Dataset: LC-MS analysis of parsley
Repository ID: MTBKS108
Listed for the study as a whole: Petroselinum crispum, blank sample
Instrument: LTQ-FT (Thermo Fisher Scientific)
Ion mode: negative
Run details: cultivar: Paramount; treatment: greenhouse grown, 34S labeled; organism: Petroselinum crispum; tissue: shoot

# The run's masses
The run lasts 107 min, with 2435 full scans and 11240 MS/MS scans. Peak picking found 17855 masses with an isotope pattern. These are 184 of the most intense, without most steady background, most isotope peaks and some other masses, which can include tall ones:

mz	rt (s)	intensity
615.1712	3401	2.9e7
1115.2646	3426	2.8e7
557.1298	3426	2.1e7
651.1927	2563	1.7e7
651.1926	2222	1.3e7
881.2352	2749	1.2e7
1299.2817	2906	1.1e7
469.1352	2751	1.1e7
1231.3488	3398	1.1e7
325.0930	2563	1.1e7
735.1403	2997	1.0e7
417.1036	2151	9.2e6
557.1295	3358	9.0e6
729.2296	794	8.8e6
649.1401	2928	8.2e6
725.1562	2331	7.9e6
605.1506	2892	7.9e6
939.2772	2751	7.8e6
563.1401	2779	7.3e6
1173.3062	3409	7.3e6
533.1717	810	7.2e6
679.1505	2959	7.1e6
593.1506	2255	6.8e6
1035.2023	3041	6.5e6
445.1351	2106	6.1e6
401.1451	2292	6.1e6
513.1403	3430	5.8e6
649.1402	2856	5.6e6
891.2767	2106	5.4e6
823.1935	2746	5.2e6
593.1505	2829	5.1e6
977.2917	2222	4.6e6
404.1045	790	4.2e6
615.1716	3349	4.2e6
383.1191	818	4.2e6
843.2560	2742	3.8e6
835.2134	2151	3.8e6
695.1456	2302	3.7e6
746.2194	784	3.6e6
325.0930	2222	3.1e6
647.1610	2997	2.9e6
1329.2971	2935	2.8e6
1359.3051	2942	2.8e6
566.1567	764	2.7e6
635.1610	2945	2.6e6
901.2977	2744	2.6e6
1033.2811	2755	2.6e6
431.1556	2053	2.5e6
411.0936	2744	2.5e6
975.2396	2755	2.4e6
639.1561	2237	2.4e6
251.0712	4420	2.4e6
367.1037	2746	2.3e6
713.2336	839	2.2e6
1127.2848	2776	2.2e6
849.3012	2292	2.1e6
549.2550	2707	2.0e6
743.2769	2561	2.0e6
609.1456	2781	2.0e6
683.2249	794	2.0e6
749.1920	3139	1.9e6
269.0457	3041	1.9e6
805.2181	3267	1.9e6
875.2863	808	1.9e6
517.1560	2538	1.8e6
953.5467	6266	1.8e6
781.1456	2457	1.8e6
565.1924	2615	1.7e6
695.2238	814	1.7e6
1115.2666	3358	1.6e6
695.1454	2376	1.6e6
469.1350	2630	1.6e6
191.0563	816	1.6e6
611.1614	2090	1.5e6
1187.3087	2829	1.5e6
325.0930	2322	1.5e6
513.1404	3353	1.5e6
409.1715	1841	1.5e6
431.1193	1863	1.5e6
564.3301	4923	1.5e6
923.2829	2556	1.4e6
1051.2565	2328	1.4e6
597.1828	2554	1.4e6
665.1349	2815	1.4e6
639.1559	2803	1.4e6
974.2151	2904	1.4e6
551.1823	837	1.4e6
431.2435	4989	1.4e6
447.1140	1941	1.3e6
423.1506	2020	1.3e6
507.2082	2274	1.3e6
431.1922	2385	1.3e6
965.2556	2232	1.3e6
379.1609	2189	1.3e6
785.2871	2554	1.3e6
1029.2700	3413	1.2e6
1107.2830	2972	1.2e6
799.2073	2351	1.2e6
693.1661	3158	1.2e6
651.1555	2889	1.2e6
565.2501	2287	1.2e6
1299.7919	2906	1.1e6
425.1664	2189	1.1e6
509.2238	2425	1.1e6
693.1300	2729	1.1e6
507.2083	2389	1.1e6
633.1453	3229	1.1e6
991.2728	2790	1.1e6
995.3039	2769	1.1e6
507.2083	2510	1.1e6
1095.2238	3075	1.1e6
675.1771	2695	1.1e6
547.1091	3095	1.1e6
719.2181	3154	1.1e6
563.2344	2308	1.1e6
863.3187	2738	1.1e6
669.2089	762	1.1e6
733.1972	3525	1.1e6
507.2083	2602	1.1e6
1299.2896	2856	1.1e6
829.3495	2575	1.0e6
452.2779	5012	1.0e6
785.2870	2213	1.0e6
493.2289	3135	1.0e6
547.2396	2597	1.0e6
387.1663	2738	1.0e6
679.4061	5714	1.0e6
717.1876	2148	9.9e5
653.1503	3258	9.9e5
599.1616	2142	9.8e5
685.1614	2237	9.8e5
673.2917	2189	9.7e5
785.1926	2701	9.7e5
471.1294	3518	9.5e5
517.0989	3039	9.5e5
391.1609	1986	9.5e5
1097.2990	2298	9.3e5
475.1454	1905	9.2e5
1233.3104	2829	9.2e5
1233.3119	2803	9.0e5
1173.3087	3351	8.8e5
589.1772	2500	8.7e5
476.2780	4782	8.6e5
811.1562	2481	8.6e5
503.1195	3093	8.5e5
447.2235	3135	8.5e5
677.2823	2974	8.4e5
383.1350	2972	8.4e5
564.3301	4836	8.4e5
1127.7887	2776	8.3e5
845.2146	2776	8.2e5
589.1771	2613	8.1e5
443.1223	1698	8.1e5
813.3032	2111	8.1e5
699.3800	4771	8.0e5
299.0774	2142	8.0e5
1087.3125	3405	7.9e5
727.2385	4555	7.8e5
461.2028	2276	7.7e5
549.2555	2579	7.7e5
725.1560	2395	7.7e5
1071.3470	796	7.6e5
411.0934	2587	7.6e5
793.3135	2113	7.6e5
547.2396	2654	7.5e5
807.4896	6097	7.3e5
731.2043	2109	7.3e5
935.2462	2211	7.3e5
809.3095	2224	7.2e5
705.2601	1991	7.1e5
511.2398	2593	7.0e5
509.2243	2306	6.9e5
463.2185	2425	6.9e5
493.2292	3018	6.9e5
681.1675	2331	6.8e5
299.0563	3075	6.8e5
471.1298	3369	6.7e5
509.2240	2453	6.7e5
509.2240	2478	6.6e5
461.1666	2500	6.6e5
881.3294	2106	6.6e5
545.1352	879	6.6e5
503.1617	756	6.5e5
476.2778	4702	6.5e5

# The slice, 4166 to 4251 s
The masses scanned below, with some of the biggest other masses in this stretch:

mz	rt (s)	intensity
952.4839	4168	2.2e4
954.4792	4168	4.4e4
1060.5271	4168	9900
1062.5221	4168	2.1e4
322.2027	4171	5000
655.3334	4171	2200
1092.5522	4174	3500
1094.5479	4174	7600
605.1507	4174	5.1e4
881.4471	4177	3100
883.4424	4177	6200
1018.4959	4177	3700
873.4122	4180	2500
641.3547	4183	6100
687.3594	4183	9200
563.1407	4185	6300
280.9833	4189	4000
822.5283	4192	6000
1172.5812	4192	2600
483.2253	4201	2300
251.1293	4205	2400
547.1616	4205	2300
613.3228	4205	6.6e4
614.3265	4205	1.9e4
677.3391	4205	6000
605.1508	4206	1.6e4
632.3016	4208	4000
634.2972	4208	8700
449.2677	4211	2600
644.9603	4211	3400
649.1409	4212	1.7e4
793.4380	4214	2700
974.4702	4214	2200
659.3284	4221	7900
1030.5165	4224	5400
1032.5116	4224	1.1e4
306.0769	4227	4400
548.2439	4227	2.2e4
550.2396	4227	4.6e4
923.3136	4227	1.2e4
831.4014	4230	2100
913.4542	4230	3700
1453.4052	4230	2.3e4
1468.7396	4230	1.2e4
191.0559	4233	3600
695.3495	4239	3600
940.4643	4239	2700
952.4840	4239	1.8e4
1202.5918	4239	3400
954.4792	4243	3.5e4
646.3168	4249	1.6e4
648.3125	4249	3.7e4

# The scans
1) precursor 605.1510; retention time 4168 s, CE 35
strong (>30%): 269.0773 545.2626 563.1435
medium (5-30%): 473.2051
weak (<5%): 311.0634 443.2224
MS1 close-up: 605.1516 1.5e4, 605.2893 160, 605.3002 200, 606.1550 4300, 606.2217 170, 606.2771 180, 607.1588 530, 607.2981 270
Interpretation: Best ion formula, uncertain: C28H29O15-. Much of the strong signal is not assigned to this ion.

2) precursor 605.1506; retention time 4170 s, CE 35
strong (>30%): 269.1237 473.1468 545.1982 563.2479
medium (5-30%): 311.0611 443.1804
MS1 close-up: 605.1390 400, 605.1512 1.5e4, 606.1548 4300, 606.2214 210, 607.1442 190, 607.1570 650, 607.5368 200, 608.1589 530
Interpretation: Best ion formula, uncertain: C28H29O15-. A better scan would help confirm this.

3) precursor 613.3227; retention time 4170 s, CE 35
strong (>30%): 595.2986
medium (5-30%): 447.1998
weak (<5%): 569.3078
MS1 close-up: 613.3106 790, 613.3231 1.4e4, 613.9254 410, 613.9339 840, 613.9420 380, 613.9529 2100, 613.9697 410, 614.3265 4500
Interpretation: Best ion formula, uncertain: C31H49O12-. A better scan would help confirm this. Much of the strong signal is not assigned to this ion.

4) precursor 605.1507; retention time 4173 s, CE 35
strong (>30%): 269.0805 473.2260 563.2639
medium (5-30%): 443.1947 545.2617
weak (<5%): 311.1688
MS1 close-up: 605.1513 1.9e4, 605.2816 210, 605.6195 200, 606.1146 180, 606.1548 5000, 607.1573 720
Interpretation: Best ion formula, uncertain: C28H29O15-. A better scan would help confirm this. Much of the strong signal is not assigned to this ion.

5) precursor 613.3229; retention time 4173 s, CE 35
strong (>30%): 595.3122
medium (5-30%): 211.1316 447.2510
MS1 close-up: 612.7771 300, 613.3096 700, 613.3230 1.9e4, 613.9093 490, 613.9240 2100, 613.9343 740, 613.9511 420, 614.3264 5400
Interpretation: Best ion formula, uncertain: C31H49O12-. A better scan would help confirm this.
Peak assignments:
- 595.3122 = C31H47O11-

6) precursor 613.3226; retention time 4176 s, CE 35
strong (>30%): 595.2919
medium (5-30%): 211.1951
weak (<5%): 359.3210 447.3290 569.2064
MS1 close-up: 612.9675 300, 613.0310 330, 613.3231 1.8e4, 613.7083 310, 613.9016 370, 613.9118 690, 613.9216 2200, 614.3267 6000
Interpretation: Best ion formula, uncertain: C31H49O12-. A better scan would help confirm this. Much of the strong signal is not assigned to this ion.

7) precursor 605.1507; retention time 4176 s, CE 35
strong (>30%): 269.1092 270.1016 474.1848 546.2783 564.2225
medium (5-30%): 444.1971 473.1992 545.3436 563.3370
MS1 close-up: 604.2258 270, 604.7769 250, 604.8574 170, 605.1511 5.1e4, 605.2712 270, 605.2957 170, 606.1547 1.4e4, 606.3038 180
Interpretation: Best ion formula, uncertain: C28H29O15-. A better scan would help confirm this. Much of the strong signal is not assigned to this ion.

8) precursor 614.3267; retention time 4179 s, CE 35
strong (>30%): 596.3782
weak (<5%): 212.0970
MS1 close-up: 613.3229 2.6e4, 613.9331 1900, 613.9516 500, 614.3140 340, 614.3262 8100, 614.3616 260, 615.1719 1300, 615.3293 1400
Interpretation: Best ion formula, uncertain: C31H49O12-. The selected precursor is its M+1 isotope peak.

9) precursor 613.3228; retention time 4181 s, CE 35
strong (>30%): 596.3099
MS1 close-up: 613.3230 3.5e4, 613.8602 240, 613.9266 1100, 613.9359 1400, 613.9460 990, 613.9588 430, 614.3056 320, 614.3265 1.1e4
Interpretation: Best ion formula, uncertain: C31H49O12-. A better scan would help confirm this. Much of the strong signal is not assigned to this ion.

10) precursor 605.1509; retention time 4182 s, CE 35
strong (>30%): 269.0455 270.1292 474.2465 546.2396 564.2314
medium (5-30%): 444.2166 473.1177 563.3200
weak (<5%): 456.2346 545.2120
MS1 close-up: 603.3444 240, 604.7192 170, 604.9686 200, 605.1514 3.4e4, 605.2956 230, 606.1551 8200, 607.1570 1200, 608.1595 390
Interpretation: Best ion formula, uncertain: C28H29O15-. A better scan would help confirm this. Much of the strong signal is not assigned to this ion.

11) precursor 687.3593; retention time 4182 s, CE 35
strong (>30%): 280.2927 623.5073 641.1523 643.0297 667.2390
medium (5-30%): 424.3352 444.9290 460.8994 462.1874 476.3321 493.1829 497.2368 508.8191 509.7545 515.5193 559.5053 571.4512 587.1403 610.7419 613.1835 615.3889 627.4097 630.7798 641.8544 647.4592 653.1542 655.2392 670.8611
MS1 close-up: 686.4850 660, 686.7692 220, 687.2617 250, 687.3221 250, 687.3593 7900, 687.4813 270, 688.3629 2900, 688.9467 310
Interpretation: Best ion formula, uncertain: C34H55O14-. Much of the strong signal is not assigned to this ion.

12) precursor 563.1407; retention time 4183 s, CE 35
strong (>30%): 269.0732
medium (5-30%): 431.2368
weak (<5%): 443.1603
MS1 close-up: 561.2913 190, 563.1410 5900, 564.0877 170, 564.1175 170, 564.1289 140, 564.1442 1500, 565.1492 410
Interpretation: Best ion formula, uncertain: C26H27O14-. A better scan would help confirm this. Much of the strong signal is not assigned to this ion.

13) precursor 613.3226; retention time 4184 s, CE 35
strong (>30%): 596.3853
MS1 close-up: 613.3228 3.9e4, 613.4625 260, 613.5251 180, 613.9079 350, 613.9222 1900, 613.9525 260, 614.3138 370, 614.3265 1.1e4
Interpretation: Best ion formula, uncertain: C31H49O12-. A better scan would help confirm this. Much of the strong signal is not assigned to this ion.

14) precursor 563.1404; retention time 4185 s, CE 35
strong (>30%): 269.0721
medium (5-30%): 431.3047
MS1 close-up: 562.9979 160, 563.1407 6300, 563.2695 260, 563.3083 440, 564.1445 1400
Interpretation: Best ion formula, uncertain: C26H27O14-. A better scan would help confirm this. Much of the strong signal is not assigned to this ion.

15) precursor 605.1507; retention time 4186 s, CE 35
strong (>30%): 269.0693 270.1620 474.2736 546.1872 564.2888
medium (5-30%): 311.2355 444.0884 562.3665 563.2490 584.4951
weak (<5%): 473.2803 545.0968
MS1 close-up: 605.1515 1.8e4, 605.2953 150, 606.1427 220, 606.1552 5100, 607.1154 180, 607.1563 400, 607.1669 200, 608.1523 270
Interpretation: Best ion formula, uncertain: C28H29O15-. Much of the strong signal is not assigned to this ion.

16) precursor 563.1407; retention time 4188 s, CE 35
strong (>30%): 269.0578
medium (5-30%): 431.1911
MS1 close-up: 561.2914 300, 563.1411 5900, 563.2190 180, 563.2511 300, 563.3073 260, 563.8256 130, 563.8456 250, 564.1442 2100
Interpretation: Best ion formula, uncertain: C26H27O14-. A better scan would help confirm this. Much of the strong signal is not assigned to this ion.

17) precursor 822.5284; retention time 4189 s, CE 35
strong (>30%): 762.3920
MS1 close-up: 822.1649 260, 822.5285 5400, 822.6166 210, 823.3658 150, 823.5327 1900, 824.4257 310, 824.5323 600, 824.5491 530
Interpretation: Best ion formula, uncertain: C45H77NO10P-. Much of the strong signal is not assigned to this ion.

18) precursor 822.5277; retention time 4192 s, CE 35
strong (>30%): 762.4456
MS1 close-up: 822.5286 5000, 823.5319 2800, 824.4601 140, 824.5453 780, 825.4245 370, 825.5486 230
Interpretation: Best ion formula, uncertain: C45H77NO10P-.
Peak assignments:
- 762.4456 = C42H67O10P-•

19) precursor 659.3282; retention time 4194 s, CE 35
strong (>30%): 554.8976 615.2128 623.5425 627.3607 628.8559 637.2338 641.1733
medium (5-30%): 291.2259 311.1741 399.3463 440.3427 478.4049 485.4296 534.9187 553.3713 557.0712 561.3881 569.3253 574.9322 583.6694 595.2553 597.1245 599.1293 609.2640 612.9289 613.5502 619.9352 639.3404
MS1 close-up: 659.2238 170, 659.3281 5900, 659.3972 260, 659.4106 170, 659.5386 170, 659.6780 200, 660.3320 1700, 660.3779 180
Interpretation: Best ion formula, uncertain: C32H51O14-. Much of the strong signal is not assigned to this ion.

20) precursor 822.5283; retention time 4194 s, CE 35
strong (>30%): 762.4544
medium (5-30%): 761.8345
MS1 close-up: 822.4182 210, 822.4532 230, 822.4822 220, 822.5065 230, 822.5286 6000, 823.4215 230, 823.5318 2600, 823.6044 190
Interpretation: Best ion formula, uncertain: C45H77NO10P-.

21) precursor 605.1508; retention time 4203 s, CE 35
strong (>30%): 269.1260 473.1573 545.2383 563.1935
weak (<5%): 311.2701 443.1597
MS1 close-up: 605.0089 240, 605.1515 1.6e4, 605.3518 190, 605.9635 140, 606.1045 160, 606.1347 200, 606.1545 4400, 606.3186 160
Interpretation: Best ion formula, uncertain: C28H29O15-. A better scan would help confirm this. Much of the strong signal is not assigned to this ion.

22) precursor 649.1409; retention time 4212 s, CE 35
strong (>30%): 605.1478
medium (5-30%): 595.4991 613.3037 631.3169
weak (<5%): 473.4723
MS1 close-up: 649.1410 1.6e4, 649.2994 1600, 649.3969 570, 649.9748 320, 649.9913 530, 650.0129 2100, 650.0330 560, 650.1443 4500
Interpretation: Tentative formulas, best first: C22H34O20P-, score 0.20.

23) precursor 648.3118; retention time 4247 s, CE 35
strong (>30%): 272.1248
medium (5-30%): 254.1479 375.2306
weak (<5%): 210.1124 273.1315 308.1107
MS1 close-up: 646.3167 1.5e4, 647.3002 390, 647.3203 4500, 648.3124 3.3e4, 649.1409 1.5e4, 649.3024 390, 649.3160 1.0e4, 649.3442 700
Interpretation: Tentative formulas, best first: C39H45F3NO2S-, score 0.12.

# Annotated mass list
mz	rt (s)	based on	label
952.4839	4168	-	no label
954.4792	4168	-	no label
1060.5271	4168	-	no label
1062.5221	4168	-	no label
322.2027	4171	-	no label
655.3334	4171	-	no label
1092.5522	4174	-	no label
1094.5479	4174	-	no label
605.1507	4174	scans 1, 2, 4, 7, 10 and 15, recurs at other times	tentatively C28H29O15- (the spectrum may be mixed) (perhaps background, or a peak's tail)
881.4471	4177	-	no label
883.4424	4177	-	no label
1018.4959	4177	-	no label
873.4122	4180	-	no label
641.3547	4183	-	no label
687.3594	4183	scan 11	tentatively C34H55O14- (the spectrum may be mixed)
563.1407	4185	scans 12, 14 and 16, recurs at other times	tentatively C26H27O14- (the spectrum may be mixed) (perhaps background, or a peak's tail)
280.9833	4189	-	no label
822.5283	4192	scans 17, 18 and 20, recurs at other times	tentatively C45H77NO10P- (the spectrum may be mixed) (perhaps background, or a peak's tail)
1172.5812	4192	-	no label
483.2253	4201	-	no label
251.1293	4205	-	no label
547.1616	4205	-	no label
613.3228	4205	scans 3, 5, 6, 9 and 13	tentatively C31H49O12- (the spectrum may be mixed)
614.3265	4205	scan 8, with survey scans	probably an isotope peak of 613.3228
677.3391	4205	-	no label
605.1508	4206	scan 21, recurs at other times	tentatively C28H29O15- (the spectrum may be mixed) (perhaps background, or a peak's tail)
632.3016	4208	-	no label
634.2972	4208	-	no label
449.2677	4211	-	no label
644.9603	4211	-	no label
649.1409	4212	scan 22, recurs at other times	no label (perhaps background, or a peak's tail)
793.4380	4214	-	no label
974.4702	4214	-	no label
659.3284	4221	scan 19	tentatively C32H51O14- (the spectrum may be mixed)
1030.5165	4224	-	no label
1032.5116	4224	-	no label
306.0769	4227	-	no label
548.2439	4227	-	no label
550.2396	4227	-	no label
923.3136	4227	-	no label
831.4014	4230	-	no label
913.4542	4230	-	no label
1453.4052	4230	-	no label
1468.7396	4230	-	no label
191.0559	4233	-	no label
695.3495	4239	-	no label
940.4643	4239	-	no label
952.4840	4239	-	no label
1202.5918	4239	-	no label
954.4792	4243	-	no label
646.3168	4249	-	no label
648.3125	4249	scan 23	no label